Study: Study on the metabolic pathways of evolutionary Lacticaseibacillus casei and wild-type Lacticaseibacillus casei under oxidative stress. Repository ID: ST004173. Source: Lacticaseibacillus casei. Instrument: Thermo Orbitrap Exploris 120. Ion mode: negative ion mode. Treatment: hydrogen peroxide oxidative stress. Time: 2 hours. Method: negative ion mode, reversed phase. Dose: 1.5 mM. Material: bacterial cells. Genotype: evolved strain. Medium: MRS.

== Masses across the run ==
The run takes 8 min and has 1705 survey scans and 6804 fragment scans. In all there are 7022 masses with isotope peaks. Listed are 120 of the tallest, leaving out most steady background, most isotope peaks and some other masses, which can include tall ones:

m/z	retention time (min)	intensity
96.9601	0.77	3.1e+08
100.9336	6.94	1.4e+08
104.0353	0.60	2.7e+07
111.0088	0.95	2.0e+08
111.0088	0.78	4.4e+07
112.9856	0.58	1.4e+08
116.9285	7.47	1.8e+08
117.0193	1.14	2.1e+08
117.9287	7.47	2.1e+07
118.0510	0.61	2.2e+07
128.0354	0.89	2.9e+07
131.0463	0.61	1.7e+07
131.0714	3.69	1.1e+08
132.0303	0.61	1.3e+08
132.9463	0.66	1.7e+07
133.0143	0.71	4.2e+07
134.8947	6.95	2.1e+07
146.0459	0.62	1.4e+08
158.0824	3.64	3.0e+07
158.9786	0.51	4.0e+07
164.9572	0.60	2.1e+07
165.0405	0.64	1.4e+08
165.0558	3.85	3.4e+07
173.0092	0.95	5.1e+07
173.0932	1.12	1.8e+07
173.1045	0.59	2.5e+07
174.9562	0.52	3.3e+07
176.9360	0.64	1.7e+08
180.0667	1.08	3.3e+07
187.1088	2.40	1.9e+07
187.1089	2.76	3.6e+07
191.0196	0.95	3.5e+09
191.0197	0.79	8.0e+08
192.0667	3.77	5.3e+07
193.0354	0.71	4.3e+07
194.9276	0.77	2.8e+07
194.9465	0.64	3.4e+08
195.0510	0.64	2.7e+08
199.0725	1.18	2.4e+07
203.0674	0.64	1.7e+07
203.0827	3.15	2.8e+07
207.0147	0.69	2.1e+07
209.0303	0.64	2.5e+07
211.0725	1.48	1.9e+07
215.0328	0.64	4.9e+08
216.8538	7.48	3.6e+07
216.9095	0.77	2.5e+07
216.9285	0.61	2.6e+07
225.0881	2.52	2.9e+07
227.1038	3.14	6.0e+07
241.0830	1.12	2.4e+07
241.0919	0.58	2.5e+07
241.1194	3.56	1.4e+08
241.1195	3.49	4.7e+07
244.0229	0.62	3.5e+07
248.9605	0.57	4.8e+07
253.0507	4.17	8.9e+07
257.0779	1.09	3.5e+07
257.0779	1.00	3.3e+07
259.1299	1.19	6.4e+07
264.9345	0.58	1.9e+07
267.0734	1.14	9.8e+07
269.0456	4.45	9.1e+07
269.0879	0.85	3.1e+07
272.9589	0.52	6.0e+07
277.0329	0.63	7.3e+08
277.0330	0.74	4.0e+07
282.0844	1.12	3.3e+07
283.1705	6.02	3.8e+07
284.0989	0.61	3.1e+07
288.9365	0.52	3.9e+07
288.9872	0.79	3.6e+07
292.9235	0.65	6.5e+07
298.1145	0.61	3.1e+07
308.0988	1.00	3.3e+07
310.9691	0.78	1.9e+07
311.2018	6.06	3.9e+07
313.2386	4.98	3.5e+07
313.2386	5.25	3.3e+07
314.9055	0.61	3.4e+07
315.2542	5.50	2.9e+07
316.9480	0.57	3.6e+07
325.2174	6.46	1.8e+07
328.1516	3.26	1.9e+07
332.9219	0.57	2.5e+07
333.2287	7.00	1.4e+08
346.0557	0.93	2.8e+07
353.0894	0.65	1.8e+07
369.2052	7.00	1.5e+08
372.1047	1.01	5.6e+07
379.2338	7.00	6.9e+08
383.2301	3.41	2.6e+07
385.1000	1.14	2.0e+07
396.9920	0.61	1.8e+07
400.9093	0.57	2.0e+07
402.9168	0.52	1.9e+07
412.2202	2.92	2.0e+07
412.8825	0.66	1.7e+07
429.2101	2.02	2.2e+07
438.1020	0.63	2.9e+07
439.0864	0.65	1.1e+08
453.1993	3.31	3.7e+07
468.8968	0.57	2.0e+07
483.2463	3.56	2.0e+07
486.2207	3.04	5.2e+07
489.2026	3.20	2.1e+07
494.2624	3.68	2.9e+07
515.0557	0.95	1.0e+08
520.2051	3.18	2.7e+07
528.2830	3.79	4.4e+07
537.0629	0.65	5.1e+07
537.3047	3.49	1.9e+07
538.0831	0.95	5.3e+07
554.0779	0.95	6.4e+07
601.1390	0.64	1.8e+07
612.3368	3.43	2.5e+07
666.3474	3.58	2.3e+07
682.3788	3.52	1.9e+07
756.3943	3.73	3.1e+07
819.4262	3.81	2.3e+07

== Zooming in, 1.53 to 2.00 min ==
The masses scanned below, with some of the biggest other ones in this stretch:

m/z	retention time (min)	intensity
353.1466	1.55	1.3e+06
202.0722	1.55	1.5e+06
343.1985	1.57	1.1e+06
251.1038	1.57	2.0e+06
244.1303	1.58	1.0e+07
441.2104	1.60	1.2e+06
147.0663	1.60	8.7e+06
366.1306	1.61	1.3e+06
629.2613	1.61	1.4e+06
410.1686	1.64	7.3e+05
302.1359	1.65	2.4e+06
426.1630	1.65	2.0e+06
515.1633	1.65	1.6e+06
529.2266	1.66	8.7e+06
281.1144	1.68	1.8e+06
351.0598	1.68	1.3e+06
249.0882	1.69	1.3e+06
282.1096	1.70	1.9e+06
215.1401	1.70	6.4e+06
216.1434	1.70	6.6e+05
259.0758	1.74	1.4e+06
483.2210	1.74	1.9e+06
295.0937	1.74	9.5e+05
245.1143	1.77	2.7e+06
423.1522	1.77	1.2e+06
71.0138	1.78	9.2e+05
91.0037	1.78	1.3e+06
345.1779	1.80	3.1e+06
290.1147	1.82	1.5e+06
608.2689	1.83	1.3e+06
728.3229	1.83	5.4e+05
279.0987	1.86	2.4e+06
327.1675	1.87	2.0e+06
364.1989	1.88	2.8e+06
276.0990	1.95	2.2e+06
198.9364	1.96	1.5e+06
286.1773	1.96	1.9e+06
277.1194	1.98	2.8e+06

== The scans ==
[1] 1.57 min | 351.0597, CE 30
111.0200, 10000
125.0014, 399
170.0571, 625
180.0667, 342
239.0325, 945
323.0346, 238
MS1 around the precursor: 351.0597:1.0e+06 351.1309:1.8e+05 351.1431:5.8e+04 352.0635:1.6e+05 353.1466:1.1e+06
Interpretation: Likely formula C11H17N2O9P ([M-H]-, ion C11H16N2O9P-).
Peak formulas, by exact mass:
239.0325: C7H12O7P-
111.0200: C4H3N2O2-

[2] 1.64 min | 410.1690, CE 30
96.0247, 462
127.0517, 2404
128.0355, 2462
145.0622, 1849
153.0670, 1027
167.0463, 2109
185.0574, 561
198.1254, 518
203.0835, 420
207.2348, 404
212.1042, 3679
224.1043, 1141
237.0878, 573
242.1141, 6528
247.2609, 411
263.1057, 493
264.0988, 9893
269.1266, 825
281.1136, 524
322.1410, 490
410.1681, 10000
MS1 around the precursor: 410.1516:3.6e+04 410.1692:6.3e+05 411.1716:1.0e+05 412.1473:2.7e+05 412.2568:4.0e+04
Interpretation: The ion is C17H24N5O7-. Likely class: Polypeptides.
Peak formulas, by exact mass:
410.1681: C17H24N5O7- precursor
322.1410: C15H20N3O5-
281.1136: C13H17N2O5-
264.0988: C12H14N3O4-
242.1141: C10H16N3O4-
237.0878: C11H13N2O4-
224.1043: C10H14N3O3-
212.1042: C9H14N3O3-
203.0835: C11H11N2O2-
198.1254: C9H16N3O2-
185.0574: C7H9N2O4-
167.0463: C7H7N2O3-
153.0670: C7H9N2O2-
145.0622: C5H9N2O3-
128.0355: C5H6NO3-
127.0517: C5H7N2O2-

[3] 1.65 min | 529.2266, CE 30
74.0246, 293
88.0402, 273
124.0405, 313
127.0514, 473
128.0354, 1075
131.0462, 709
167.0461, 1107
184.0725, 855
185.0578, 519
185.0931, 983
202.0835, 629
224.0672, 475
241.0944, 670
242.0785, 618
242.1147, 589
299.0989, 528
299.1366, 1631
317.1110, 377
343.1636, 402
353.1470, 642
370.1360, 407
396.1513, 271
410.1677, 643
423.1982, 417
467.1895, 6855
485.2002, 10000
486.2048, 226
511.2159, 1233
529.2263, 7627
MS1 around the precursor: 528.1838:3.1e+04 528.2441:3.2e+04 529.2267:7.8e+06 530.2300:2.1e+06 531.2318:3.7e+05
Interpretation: The ion is C21H33N6O10-.
Peak formulas, by exact mass:
529.2263: C21H33N6O10- precursor
511.2159: C21H31N6O9-
485.2002: C19H29N6O9-
467.1895: C19H27N6O8-
423.1982: C17H31N2O10-
410.1677: C17H24N5O7-
370.1360: C14H20N5O7-
353.1470: C15H21N4O6-
299.1366: C12H19N4O5-
242.1147: C10H16N3O4-
242.0785: C9H12N3O5-
241.0944: C9H13N4O4-
224.0672: C9H10N3O4-
202.0835: C7H12N3O4-
185.0931: C8H13N2O3-
184.0725: C7H10N3O3-
167.0461: C7H7N2O3-
131.0462: C4H7N2O3-
128.0354: C5H6NO3-
127.0514: C5H7N2O2-

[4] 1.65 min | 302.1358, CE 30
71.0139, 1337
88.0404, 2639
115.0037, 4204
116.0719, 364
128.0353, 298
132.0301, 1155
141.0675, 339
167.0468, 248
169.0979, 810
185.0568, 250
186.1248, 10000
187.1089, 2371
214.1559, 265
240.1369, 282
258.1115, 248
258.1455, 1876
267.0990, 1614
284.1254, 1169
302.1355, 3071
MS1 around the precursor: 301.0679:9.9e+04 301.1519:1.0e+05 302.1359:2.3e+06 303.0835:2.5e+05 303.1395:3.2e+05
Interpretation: The ion is C12H20N3O6-.
Peak formulas, by exact mass:
302.1355: C12H20N3O6- precursor
284.1254: C12H18N3O5-
267.0990: C12H15N2O5-
258.1455: C11H20N3O4-
187.1089: C8H15N2O3-
186.1248: C8H16N3O2-
169.0979: C8H13N2O2-
132.0301: C4H6NO4-
115.0037: C4H3O4-
88.0404: C3H6NO2-
71.0139: C3H3O2-

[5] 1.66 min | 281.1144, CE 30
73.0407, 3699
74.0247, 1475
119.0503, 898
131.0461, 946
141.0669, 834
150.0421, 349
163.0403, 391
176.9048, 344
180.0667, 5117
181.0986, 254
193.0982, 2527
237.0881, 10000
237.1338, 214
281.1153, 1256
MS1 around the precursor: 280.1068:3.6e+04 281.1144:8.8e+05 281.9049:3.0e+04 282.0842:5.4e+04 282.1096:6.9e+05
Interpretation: The ion is C13H17N2O5-. Possibly formed in the source.
Peak formulas, by exact mass:
281.1153: C13H17N2O5- precursor
237.0881: C11H13N2O4-
193.0982: C10H13N2O2-
180.0667: C9H10NO3-
141.0669: C6H9N2O2-
131.0461: C4H7N2O3-
119.0503: C8H7O-
74.0247: C2H4NO2-
73.0407: C2H5N2O-

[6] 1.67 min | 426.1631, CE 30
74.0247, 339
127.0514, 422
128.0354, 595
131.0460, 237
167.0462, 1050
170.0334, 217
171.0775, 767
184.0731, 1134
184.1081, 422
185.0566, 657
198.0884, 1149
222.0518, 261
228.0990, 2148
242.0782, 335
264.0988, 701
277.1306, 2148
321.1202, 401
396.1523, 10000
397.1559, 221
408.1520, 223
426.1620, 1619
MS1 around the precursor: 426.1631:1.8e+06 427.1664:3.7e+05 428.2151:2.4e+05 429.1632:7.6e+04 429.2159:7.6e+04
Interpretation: Likely formula C17H25N5O8 ([M-H]-, ion C17H24N5O8-). Likely class: Polypeptides.
Peak formulas, by exact mass:
426.1620: C17H24N5O8- precursor
396.1523: C16H22N5O7-
321.1202: C14H17N4O5-
277.1306: C13H17N4O3-
264.0988: C12H14N3O4-
228.0990: C9H14N3O4-
198.0884: C8H12N3O3-
185.0566: C7H9N2O4-
184.0731: C7H10N3O3-
171.0775: C7H11N2O3-
167.0462: C7H7N2O3-
128.0354: C5H6NO3-
127.0514: C5H7N2O2-
Structure candidates for C17H25N5O8 [M-H]-, most likely first:
0.16 O=C(O)CNC(=O)C(CO)NC(=O)C1CCCN1C(=O)CNC(=O)C1CCC(=O)N1 (in silico)
0.03 O=C(O)CNC(=O)CNC(=O)C1CCCN1C(=O)C(CO)NC(=O)C1CCC(=O)N1 (in silico)
0.81 something else

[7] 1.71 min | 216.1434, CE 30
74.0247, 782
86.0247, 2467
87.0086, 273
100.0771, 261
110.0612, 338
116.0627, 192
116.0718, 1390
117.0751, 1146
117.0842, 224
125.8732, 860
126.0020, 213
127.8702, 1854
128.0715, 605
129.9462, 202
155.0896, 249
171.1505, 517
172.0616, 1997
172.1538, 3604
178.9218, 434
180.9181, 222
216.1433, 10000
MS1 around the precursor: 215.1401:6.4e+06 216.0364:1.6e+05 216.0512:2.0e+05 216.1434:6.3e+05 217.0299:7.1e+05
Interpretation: The ion is C10H19N2O3-. What was isolated is the M+1 isotope of that ion. The spectrum may be mixed.

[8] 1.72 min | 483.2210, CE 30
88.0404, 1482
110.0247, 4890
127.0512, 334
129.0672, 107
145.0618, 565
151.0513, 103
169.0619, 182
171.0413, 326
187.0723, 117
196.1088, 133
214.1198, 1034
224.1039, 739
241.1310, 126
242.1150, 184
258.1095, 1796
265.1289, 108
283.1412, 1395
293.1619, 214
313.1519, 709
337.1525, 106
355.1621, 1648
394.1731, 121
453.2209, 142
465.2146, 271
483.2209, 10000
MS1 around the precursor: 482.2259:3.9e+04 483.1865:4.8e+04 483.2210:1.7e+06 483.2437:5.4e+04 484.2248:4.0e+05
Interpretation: Likely formula C20H32N6O8 ([M-H]-, ion C20H31N6O8-).
Peak formulas, by exact mass:
483.2209: C20H31N6O8- precursor
355.1621: C15H23N4O6-
313.1519: C13H21N4O5-
293.1619: C14H21N4O3-
283.1412: C12H19N4O4-
258.1095: C10H16N3O5-
224.1039: C10H14N3O3-
214.1198: C9H16N3O3-
171.0413: C6H7N2O4-
145.0618: C5H9N2O3-
127.0512: C5H7N2O2-
110.0247: C5H4NO2-
88.0404: C3H6NO2-

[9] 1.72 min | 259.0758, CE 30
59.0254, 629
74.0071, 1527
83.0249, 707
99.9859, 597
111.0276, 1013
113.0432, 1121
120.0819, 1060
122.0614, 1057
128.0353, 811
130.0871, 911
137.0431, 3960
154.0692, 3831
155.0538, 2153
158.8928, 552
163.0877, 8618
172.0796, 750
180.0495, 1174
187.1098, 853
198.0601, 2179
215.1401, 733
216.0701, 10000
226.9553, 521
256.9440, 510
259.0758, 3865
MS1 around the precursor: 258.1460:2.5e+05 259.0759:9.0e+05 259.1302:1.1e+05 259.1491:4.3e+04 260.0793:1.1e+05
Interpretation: The ion is C10H15N2O4S-. Likely class: Biotin and derivatives.
Peak formulas, by exact mass:
259.0758: C10H15N2O4S- precursor
216.0701: C9H14NO3S-
198.0601: C9H12NO2S-
187.1098: C8H15N2O3-
180.0495: C9H10NOS-
172.0796: C8H14NOS-
163.0877: C9H11N2O-
155.0538: C8H11OS-
154.0692: C8H12NS-
137.0431: C8H9S-
130.0871: C6H12NO2-
128.0353: C5H6NO3-
122.0614: C7H8NO-
120.0819: C8H10N-
113.0432: C6H9S-
111.0276: C6H7S-
99.9859: C3H2NOS-
83.0249: C3H3N2O-
74.0071: C2H4NS-

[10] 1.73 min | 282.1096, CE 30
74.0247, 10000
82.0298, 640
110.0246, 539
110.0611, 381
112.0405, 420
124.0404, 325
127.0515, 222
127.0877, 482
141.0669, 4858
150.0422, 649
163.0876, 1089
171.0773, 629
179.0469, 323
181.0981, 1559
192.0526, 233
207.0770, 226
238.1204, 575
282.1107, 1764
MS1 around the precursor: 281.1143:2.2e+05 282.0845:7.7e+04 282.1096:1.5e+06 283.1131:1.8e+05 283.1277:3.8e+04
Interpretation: Likely formula C12H17N3O5 ([M-H]-, ion C12H16N3O5-).
Peak formulas, by exact mass:
282.1107: C12H16N3O5- precursor
238.1204: C11H16N3O3-
181.0981: C9H13N2O2-
171.0773: C7H11N2O3-
163.0876: C9H11N2O-
141.0669: C6H9N2O2-
127.0877: C6H11N2O-
112.0405: C5H6NO2-
110.0246: C5H4NO2-
82.0298: C4H4NO-
74.0247: C2H4NO2-
Structure candidates for C12H17N3O5 [M-H]-, most likely first:
0.22 O=C(O)CNC(=O)C1CCCN1C(=O)C1CCC(=O)N1 (in silico)
0.78 something else

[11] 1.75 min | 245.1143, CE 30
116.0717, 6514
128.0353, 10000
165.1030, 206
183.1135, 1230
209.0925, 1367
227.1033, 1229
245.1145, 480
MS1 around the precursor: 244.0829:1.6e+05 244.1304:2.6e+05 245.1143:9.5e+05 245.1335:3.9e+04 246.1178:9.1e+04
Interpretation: The ion is C10H17N2O5-.
Peak formulas, by exact mass:
245.1145: C10H17N2O5- precursor
227.1033: C10H15N2O4-
209.0925: C10H13N2O3-
183.1135: C9H15N2O2-
128.0353: C5H6NO3-
116.0717: C5H10NO2-

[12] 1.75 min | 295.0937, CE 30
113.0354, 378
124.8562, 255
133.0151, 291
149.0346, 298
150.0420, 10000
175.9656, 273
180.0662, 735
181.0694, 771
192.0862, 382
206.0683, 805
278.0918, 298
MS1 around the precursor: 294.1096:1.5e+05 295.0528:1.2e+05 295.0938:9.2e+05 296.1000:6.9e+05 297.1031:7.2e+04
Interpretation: Tentative composition C13H15N2O6-. This scan alone may not settle the call.

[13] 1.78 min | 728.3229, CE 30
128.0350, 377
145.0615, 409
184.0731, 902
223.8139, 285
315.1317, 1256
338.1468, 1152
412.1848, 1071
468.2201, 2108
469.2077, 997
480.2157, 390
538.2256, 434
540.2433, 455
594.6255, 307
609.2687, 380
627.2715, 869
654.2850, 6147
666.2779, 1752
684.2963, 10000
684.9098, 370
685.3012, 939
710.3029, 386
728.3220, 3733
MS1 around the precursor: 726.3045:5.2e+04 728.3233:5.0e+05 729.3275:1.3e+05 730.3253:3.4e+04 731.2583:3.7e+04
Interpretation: Ranked ion formulas (unconfirmed): C37H50N3O10S- 0.25.

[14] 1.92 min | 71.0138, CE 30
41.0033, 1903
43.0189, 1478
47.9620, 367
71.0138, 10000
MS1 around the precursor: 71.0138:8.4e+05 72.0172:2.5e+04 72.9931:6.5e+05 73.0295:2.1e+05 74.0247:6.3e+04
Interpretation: Likely formula C3H4O2 ([M-H]-, ion C3H3O2-).
Peak formulas, by exact mass:
71.0138: C3H3O2- precursor
43.0189: C2H3O-
41.0033: C2HO-

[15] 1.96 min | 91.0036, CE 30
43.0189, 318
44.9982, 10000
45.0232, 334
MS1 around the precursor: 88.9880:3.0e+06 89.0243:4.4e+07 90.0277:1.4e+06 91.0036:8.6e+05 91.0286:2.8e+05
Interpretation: The ion is C2H3O4-. This scan alone may not settle the call.
Peak formulas, by exact mass:
44.9982: CHO2-

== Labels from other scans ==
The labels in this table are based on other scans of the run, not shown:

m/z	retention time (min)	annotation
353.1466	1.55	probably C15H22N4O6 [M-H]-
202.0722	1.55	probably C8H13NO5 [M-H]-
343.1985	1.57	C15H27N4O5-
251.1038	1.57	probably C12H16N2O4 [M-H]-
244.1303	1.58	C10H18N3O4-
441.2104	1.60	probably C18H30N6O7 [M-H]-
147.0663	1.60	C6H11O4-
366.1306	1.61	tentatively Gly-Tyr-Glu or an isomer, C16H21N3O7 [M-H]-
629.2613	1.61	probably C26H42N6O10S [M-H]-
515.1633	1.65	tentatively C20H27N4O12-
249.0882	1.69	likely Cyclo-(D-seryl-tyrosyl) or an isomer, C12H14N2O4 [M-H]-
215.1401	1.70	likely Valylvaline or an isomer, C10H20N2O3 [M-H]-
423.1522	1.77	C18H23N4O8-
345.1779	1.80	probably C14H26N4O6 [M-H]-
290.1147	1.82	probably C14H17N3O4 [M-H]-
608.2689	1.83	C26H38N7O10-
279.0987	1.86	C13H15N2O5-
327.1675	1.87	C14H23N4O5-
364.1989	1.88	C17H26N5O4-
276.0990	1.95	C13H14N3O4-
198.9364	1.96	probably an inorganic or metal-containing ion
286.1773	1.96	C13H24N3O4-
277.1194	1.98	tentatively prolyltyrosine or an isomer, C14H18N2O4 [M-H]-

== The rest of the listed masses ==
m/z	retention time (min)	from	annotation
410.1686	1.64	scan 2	C17H24N5O7-
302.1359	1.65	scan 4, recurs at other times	C12H20N3O6- (perhaps background, or a peak's tail)
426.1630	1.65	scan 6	probably C17H25N5O8 [M-H]-
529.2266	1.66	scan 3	C21H33N6O10-
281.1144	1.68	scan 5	C13H17N2O5-
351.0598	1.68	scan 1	probably C11H17N2O9P [M-H]-
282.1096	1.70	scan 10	probably C12H17N3O5 [M-H]-
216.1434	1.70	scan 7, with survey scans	probably an isotope peak of 215.1401
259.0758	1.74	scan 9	C10H15N2O4S-
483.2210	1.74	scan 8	probably C20H32N6O8 [M-H]-
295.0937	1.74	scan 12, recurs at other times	tentatively C13H15N2O6- (perhaps background, or a peak's tail)
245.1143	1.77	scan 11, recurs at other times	C10H17N2O5- (perhaps background, or a peak's tail)
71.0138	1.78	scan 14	probably C3H4O2 [M-H]-
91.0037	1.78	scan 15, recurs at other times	probably C2H3O4- (perhaps background, or a peak's tail)
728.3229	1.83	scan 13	unassigned